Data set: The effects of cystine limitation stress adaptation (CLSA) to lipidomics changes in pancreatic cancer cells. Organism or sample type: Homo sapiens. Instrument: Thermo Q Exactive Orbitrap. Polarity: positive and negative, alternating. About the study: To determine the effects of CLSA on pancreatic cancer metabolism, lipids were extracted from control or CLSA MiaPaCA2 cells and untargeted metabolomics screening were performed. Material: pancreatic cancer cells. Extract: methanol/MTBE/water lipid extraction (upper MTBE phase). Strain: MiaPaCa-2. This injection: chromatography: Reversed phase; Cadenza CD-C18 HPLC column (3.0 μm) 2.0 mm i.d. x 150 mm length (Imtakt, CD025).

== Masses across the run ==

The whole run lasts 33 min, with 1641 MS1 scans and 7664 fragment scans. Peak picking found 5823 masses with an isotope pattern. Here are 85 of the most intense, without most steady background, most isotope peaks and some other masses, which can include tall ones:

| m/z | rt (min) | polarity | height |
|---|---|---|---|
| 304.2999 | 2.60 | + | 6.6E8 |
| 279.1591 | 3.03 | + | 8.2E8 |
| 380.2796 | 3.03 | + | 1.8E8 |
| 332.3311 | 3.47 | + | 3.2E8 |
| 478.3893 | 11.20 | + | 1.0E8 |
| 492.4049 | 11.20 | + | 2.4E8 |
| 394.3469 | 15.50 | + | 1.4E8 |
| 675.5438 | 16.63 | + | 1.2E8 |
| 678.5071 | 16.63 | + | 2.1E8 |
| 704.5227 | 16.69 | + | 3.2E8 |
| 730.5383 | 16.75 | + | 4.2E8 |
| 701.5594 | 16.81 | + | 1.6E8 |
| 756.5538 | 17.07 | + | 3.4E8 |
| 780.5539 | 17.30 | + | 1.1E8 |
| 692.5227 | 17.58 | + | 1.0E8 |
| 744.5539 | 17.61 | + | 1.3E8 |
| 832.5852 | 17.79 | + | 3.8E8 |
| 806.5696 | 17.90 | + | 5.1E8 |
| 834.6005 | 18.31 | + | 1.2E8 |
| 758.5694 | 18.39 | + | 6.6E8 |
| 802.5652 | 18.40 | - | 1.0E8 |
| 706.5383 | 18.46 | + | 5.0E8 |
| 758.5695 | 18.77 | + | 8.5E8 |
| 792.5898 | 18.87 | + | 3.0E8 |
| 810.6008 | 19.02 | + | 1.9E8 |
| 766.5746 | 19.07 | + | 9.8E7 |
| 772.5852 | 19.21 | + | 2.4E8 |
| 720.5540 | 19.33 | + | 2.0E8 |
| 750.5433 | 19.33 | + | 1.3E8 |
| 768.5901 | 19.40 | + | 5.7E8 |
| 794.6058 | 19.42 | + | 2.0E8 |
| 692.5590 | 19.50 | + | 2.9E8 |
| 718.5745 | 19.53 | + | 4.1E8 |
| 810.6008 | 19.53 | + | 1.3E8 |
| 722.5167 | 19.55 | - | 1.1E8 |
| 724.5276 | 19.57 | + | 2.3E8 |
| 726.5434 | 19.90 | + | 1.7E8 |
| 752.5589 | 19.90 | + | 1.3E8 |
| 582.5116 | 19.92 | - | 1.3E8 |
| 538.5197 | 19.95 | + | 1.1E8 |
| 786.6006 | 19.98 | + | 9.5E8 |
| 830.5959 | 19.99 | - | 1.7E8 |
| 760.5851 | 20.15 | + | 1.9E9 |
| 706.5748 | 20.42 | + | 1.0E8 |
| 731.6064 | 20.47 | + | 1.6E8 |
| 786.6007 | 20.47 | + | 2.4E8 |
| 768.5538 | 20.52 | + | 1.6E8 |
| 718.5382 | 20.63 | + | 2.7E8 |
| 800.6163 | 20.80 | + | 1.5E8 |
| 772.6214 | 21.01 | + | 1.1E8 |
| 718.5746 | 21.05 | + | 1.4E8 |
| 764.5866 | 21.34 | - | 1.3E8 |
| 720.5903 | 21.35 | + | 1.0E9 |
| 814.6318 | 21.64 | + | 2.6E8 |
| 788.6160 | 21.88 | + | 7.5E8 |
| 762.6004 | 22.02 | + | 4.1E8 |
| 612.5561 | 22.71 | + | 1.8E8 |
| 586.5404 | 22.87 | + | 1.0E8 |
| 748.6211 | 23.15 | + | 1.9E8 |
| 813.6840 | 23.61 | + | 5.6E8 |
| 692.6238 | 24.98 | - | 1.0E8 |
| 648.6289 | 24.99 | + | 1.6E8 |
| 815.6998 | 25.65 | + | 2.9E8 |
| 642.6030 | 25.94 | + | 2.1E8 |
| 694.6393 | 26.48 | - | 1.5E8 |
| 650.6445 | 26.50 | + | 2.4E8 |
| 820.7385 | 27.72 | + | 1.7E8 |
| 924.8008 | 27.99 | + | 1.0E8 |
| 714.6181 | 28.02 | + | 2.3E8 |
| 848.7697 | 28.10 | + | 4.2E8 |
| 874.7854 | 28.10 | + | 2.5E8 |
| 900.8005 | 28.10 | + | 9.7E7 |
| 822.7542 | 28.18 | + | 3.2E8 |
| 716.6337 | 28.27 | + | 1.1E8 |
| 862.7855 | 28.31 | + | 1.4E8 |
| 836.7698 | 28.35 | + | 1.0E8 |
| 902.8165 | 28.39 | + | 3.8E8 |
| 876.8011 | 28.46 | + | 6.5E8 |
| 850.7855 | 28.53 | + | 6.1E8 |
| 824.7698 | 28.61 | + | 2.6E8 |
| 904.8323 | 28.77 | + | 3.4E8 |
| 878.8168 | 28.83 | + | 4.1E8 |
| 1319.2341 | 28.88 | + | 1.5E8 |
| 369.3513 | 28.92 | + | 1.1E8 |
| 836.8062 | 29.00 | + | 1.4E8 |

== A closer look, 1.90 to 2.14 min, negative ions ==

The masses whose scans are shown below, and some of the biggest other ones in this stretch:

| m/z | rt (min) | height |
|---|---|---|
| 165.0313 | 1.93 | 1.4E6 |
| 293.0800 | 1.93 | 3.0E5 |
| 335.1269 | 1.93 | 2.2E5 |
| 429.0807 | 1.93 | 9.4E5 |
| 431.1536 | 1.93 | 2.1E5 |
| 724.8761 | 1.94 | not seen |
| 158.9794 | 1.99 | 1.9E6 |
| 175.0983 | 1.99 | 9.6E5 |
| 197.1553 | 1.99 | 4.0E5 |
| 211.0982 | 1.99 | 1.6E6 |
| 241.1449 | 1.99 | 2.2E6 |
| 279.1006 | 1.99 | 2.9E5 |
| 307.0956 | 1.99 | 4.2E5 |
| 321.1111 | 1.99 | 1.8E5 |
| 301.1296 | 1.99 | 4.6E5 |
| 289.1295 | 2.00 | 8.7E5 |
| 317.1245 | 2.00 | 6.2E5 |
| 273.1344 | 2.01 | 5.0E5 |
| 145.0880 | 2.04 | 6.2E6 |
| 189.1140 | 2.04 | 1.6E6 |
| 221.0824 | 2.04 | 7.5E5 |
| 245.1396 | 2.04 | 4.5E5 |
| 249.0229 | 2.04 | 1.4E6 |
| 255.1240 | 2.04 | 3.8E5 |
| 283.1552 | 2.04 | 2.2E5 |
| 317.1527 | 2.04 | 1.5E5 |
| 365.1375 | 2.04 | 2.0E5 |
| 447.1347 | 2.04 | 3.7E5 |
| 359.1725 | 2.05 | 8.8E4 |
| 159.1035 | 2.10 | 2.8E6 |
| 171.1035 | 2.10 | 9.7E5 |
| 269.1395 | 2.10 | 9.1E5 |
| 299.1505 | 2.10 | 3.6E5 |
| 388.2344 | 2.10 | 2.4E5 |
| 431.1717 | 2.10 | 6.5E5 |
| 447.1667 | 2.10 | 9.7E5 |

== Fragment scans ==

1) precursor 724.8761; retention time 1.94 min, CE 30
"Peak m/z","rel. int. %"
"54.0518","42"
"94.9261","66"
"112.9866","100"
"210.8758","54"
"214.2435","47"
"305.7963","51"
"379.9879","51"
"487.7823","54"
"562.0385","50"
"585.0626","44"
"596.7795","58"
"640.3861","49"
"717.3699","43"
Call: Likely salt cluster ion: C11H7O18F6Na8-. A better scan would help confirm this. (p = 0.85)

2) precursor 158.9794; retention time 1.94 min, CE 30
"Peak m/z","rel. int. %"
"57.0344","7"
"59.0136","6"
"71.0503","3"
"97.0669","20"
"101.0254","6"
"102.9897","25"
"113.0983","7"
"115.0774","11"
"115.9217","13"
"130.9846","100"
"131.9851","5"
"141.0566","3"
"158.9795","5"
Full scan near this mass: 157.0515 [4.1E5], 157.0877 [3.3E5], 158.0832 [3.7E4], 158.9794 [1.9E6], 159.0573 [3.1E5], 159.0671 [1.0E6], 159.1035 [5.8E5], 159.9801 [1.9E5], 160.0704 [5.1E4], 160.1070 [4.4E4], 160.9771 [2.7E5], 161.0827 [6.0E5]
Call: Likely magnesium adduct ion: MgC3H3O6-. (p = 0.86) The spectrum may be mixed.

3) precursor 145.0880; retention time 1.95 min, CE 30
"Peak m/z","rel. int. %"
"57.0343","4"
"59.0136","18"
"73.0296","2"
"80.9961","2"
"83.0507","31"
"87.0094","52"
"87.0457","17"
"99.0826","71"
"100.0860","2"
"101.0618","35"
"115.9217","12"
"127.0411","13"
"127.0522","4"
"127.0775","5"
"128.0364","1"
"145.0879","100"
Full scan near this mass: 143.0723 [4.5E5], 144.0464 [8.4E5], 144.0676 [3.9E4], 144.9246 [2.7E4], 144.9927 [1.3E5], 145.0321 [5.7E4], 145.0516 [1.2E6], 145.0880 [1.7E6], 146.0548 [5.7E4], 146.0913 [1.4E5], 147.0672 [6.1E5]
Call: Tentative composition C7H13O3-. (p = 0.77).
Assigned peaks:
  57.0343 C3H5O-
  59.0136 C2H3O2-
  83.0507 C5H7O-
  87.0094 C3H3O3-
  87.0457 C4H7O2-
  99.0826 C6H11O-
  101.0618 C5H9O2-
  127.0775 C7H11O2-
  145.0879 C7H13O3- precursor

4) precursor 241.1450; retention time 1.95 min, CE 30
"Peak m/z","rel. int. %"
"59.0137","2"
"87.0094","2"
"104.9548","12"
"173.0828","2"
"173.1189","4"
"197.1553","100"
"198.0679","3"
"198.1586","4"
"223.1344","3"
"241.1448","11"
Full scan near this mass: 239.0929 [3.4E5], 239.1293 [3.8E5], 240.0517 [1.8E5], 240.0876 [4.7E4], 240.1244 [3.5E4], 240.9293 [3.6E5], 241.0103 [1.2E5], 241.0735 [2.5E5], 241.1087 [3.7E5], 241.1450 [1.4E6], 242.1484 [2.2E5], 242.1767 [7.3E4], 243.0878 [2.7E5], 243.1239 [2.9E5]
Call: Composition C13H21O4-; not identified further. (p = 1.00).
Assigned peaks:
  173.1189 C9H17O3-
  197.1553 C12H21O2-
  241.1448 C13H21O4- precursor

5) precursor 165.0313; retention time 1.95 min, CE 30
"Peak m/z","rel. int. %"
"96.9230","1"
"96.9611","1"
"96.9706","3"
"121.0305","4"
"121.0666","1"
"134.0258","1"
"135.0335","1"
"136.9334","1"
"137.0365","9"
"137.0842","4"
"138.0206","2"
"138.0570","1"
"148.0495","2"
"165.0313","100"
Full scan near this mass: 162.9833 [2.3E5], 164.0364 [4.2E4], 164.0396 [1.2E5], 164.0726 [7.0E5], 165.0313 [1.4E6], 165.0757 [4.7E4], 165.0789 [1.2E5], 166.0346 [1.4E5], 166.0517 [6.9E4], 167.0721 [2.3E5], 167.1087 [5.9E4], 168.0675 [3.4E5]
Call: Neutral losses: HCN to 138.0206, CO to 137.0365.

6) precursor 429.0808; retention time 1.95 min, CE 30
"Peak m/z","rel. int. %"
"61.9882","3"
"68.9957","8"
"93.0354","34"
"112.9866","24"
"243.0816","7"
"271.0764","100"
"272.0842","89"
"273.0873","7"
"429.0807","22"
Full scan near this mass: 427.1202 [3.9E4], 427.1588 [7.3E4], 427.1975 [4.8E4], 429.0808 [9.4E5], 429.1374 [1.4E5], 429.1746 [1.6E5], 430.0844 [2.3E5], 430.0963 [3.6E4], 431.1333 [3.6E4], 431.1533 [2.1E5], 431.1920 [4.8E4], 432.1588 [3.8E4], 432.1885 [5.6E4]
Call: [M-H]- of C25H18O5S; a weak lead is O=C1C=CC(=C(c2ccc(O)cc2)c2ccccc2S(=O)(=O)Oc2ccccc2)C=C1 or something close to it. (p = 0.51).
Assigned peaks:
  93.0354 C6H5O-
  243.0816 C18H11O-
  271.0764 C19H11O2-
  272.0842 C19H12O2-•
  429.0807 C25H17O5S- precursor
Chance of each structure for C25H18O5S [M-H]-:
  O=C1C=CC(=C(c2ccc(O)cc2)c2ccccc2S(=O)(=O)Oc2ccccc2)C=C1 42%
  O=S1(=O)OC(c2ccc(O)cc2)(c2ccc(O)cc2)c2cccc(-c3ccccc3)c21 (in silico) 3%
  O=S(=O)(O)c1ccc2c(c1)C(c1ccc(O)cc1)(c1ccc(O)cc1)c1ccccc1-2 (in silico) 3%
  not listed 52%

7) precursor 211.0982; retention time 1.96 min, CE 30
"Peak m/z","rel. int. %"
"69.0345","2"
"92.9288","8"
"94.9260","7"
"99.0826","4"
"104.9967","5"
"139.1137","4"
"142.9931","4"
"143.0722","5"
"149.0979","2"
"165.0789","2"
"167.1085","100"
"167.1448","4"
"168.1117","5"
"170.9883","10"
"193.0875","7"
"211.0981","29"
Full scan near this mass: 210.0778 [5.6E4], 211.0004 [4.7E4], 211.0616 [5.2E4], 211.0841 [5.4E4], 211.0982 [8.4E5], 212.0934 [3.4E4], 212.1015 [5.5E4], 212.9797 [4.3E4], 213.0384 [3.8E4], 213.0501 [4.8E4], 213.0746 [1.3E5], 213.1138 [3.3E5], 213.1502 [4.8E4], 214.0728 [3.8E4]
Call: Tentative composition C11H15O4-. (p = 0.63).
Assigned peaks:
  143.0722 C7H11O3-
  167.1085 C10H15O2-
  193.0875 C11H13O3-
  211.0981 C11H15O4- precursor
Chance of each structure for C11H16O4 [M-H]-:
  Methylenolactocin, C=C1C(=O)OC(CCCCC)C1C(=O)O 15%
  4-pentyl-3,3a,4,6a-tetrahydrofuro[2,3-c]furan-2,6-dione, CCCCCC1OC(=O)C2OC(=O)CC12 7%
  not listed 78%

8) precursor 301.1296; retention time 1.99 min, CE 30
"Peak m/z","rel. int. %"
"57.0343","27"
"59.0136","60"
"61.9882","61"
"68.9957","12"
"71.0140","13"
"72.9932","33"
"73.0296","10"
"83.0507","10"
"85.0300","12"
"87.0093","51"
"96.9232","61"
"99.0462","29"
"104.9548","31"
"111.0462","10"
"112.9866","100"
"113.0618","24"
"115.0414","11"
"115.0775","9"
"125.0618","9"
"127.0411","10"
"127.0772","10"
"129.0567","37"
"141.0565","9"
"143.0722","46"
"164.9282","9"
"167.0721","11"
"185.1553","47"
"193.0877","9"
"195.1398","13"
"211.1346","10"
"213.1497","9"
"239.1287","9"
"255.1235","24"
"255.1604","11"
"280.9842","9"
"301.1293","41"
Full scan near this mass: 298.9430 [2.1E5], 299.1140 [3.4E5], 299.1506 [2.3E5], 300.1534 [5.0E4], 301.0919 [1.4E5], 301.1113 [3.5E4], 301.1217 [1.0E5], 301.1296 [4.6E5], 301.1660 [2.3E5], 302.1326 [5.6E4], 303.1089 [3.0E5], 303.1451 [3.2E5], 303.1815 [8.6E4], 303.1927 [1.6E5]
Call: Tentative composition C14H21O7-. (p = 0.76) The spectrum may be mixed.
Assigned peaks:
  57.0343 C3H5O-
  59.0136 C2H3O2-
  71.0140 C3H3O2-
  72.9932 C2HO3-
  73.0296 C3H5O2-
  83.0507 C5H7O-
  85.0300 C4H5O2-
  87.0093 C3H3O3-
  99.0462 C5H7O2-
  111.0462 C6H7O2-
  113.0618 C6H9O2-
  115.0775 C6H11O2-
  125.0618 C7H9O2-
  127.0411 C6H7O3-
  127.0772 C7H11O2-
  129.0567 C6H9O3-
  141.0565 C7H9O3-
  143.0722 C7H11O3-
  167.0721 C9H11O3-
  185.1553 C11H21O2-
  193.0877 C11H13O3-
  195.1398 C12H19O2-
  211.1346 C12H19O3-
  213.1497 C12H21O3-
  239.1287 C13H19O4-
  255.1235 C13H19O5-
  301.1293 C14H21O7- precursor

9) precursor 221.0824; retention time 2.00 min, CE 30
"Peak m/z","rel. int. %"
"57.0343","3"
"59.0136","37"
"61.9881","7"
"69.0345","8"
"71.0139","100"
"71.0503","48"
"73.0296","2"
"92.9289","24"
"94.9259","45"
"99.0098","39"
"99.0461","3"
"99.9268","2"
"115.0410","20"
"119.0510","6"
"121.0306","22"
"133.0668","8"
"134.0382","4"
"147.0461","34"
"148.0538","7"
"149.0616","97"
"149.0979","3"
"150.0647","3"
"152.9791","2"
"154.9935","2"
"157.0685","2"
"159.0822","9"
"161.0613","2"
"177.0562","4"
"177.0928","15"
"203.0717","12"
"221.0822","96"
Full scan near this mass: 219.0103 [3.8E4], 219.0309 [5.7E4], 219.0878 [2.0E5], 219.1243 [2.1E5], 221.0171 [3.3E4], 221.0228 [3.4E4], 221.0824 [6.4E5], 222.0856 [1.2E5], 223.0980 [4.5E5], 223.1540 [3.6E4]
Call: Composition C12H13O4-; not identified further. (p = 1.00).
Assigned peaks:
  59.0136 C2H3O2-
  69.0345 C4H5O-
  71.0139 C3H3O2-
  71.0503 C4H7O-
  99.0098 C4H3O3-
  115.0410 C5H7O3-
  119.0510 C8H7O-
  121.0306 C7H5O2-
  133.0668 C9H9O-
  147.0461 C9H7O2-
  149.0616 C9H9O2-
  159.0822 C11H11O-
  177.0928 C11H13O2-
  203.0717 C12H11O3-
  221.0822 C12H13O4- precursor

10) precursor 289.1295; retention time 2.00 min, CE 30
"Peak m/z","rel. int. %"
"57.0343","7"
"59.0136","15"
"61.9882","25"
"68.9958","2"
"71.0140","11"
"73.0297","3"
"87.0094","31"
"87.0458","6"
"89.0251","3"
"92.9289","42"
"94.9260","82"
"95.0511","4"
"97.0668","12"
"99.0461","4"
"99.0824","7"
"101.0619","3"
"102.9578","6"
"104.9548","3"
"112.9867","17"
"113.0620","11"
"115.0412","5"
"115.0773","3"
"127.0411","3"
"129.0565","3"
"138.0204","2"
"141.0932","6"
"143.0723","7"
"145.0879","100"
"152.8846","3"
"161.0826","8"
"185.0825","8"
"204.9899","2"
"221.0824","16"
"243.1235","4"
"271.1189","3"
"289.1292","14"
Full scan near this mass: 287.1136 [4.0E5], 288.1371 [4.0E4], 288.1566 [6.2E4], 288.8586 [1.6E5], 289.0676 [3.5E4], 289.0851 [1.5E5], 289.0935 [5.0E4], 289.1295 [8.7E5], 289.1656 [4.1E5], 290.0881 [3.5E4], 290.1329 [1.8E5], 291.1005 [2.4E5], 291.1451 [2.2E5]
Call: Tentative composition C13H21O7-. This spectrum alone may not be enough to confirm it. (p = 0.81).
Assigned peaks:
  57.0343 C3H5O-
  59.0136 C2H3O2-
  71.0140 C3H3O2-
  87.0094 C3H3O3-
  87.0458 C4H7O2-
  97.0668 C6H9O-
  99.0824 C6H11O-
  141.0932 C8H13O2-
  143.0723 C7H11O3-
  145.0879 C7H13O3-
  161.0826 C7H13O4-
  185.0825 C9H13O4-
  221.0824 C12H13O4-
  289.1292 C13H21O7- precursor

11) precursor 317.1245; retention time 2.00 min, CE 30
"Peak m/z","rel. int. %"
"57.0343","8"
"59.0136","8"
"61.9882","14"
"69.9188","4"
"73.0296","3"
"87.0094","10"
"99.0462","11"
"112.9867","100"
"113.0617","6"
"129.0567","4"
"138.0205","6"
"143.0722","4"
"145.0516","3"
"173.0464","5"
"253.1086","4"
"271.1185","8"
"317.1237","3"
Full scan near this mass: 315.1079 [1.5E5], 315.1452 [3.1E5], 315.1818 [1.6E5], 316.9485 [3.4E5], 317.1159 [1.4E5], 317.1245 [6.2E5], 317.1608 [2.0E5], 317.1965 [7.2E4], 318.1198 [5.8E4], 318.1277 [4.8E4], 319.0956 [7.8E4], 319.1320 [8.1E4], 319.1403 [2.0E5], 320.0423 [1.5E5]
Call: Tentative composition C14H21O8-. This spectrum alone may not be enough to confirm it. The spectrum may be mixed.

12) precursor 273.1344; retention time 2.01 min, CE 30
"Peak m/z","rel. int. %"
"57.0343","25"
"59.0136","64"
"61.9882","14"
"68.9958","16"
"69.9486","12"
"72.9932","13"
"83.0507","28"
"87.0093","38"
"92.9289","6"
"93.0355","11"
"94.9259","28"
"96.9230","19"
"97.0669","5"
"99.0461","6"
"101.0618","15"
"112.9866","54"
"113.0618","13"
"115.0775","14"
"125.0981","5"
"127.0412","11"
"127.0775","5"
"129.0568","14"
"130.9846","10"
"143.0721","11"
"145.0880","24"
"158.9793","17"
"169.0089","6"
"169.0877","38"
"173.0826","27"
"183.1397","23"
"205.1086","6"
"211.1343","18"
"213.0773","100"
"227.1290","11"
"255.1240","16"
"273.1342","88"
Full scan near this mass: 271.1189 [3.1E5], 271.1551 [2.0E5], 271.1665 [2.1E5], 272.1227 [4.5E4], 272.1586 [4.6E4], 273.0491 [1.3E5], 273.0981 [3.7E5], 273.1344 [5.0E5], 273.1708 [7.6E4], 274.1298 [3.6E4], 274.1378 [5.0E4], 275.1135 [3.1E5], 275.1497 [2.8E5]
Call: Tentative composition C13H21O6-. (p = 0.89) The spectrum may be mixed.
Assigned peaks:
  57.0343 C3H5O-
  59.0136 C2H3O2-
  72.9932 C2HO3-
  83.0507 C5H7O-
  87.0093 C3H3O3-
  93.0355 C6H5O-
  97.0669 C6H9O-
  99.0461 C5H7O2-
  101.0618 C5H9O2-
  113.0618 C6H9O2-
  115.0775 C6H11O2-
  125.0981 C8H13O-
  127.0412 C6H7O3-
  127.0775 C7H11O2-
  129.0568 C6H9O3-
  143.0721 C7H11O3-
  145.0880 C7H13O3-
  169.0877 C9H13O3-
  173.0826 C8H13O4-
  183.1397 C11H19O2-
  205.1086 C9H17O5-
  211.1343 C12H19O3-
  213.0773 C10H13O5-
  227.1290 C12H19O4-
  255.1240 C13H19O5-
  273.1342 C13H21O6- precursor

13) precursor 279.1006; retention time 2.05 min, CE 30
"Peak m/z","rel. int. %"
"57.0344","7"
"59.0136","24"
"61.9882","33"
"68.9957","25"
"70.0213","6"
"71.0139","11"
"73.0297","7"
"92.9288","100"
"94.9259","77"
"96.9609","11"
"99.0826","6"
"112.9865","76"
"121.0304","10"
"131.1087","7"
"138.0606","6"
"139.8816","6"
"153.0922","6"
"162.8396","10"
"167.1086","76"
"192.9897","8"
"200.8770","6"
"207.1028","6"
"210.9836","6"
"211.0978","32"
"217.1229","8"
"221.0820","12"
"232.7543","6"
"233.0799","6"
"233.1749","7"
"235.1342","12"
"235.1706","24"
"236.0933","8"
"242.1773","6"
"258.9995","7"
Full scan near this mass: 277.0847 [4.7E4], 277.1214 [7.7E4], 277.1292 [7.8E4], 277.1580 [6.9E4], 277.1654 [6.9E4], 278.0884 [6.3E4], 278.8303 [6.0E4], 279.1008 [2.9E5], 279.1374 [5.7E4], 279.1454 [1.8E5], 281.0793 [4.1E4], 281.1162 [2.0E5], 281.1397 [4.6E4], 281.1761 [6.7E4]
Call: By mass alone: 167.1086 C10H15O2-, 131.1087 C7H15O2-, 73.0297 C3H5O2-, 71.0139 C3H3O2-, 59.0136 C2H3O2-, 57.0344 C3H5O-. The spectrum may be mixed.

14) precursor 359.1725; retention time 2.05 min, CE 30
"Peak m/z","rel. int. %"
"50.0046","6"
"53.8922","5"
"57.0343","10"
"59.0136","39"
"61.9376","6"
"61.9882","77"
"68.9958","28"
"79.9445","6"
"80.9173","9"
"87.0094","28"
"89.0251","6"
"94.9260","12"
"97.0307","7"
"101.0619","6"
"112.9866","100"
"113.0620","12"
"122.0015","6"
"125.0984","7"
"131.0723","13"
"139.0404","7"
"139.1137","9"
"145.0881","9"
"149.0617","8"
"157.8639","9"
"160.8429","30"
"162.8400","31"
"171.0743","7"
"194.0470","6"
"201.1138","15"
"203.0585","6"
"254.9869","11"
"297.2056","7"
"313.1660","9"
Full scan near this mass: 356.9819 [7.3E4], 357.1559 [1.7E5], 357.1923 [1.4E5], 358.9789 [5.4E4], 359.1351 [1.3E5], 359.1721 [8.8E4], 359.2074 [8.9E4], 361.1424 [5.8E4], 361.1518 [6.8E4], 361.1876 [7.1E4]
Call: Tentative composition C17H27O8-. Another ion of the same compound would help confirm this. The spectrum may be mixed.

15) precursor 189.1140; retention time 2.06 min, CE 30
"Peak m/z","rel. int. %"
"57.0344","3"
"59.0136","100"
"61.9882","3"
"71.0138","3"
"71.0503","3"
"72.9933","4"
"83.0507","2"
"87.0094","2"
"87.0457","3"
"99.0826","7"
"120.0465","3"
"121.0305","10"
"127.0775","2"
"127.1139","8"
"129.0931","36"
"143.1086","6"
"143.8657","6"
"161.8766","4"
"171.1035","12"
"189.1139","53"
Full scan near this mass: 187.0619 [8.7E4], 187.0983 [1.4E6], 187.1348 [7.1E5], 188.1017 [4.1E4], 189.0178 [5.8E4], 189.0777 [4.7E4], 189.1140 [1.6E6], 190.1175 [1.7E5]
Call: Composition C9H17O4-; not identified further. (p = 0.91).
Assigned peaks:
  59.0136 C2H3O2-
  99.0826 C6H11O-
  127.1139 C8H15O-
  129.0931 C7H13O2-
  143.1086 C8H15O2-
  171.1035 C9H15O3-
  189.1139 C9H17O4- precursor

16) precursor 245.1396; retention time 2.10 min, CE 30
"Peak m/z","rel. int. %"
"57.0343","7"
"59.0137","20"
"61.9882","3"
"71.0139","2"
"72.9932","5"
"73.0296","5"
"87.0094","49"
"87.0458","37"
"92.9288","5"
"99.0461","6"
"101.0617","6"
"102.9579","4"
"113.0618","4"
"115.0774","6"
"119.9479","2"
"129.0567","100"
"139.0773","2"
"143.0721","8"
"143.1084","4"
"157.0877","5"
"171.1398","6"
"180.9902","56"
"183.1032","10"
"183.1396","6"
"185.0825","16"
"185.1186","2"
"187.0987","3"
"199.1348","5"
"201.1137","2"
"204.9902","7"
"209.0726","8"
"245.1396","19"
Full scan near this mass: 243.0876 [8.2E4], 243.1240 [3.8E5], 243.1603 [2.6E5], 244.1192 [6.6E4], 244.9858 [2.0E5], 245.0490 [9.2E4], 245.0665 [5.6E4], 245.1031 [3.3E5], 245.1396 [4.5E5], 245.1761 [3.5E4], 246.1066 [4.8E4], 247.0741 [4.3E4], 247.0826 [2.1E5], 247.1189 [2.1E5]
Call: Tentative composition C12H21O5-. (p = 0.69) The spectrum may be mixed.
Assigned peaks:
  57.0343 C3H5O-
  59.0137 C2H3O2-
  72.9932 C2HO3-
  73.0296 C3H5O2-
  87.0094 C3H3O3-
  87.0458 C4H7O2-
  99.0461 C5H7O2-
  101.0617 C5H9O2-
  113.0618 C6H9O2-
  115.0774 C6H11O2-
  129.0567 C6H9O3-
  143.0721 C7H11O3-
  143.1084 C8H15O2-
  157.0877 C8H13O3-
  171.1398 C10H19O2-
  183.1032 C10H15O3-
  183.1396 C11H19O2-
  185.0825 C9H13O4-
  199.1348 C11H19O3-
  245.1396 C12H21O5- precursor

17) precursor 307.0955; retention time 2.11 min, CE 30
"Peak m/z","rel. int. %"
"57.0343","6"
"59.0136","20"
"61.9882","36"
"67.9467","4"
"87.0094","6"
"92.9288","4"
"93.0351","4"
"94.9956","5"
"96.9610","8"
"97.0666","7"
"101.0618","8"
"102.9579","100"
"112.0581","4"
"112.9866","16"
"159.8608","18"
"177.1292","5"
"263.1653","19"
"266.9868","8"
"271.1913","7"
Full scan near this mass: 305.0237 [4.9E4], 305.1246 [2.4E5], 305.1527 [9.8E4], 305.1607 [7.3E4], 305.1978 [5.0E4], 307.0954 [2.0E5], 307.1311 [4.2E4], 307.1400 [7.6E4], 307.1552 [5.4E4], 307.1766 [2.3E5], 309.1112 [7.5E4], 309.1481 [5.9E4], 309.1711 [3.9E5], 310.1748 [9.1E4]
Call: By mass alone: 97.0666 C6H9O-, 87.0094 C3H3O3-, 59.0136 C2H3O2-, 57.0343 C3H5O-. The spectrum may be mixed.

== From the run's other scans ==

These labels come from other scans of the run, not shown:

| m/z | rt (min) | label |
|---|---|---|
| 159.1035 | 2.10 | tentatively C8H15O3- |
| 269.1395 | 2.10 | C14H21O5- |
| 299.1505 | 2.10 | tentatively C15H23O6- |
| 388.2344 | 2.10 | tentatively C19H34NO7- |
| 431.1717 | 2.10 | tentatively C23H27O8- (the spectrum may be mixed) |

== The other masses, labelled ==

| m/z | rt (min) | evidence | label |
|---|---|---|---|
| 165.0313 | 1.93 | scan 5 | unknown |
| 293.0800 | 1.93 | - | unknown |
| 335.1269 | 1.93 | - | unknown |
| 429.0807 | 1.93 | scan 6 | tentatively O=C1C=CC(=C(c2ccc(O)cc2)c2ccccc2S(=O)(=O)Oc2ccccc2)C=C1 or an isomer, C25H18O5S [M-H]-, usually a lab contaminant |
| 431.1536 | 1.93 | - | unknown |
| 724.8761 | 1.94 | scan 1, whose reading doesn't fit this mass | unknown |
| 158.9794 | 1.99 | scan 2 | probably a magnesium adduct ion |
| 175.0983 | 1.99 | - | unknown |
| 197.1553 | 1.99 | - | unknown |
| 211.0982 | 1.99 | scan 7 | tentatively C11H15O4- |
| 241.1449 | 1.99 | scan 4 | C13H21O4- |
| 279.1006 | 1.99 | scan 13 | unknown |
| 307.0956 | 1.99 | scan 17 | unknown |
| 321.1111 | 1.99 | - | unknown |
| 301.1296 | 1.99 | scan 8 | tentatively C14H21O7- (the spectrum may be mixed) |
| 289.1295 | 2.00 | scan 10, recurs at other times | tentatively C13H21O7- (perhaps background, or a peak's tail) |
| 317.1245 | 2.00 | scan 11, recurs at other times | tentatively C14H21O8- (the spectrum may be mixed) (perhaps background, or a peak's tail) |
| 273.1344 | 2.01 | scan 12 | tentatively C13H21O6- (the spectrum may be mixed) |
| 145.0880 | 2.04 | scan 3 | tentatively C7H13O3- |
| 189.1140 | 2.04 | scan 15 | C9H17O4- |
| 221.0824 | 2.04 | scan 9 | C12H13O4- |
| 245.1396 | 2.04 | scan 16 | tentatively C12H21O5- (the spectrum may be mixed) |
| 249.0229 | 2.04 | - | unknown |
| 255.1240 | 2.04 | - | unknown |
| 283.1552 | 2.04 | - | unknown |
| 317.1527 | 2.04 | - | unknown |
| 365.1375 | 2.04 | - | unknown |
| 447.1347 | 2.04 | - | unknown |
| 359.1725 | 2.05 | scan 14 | tentatively C17H27O8- (the spectrum may be mixed) |
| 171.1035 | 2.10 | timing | probably an in-source fragment of the molecule that gives 189.1140 (C9H17O4-) |
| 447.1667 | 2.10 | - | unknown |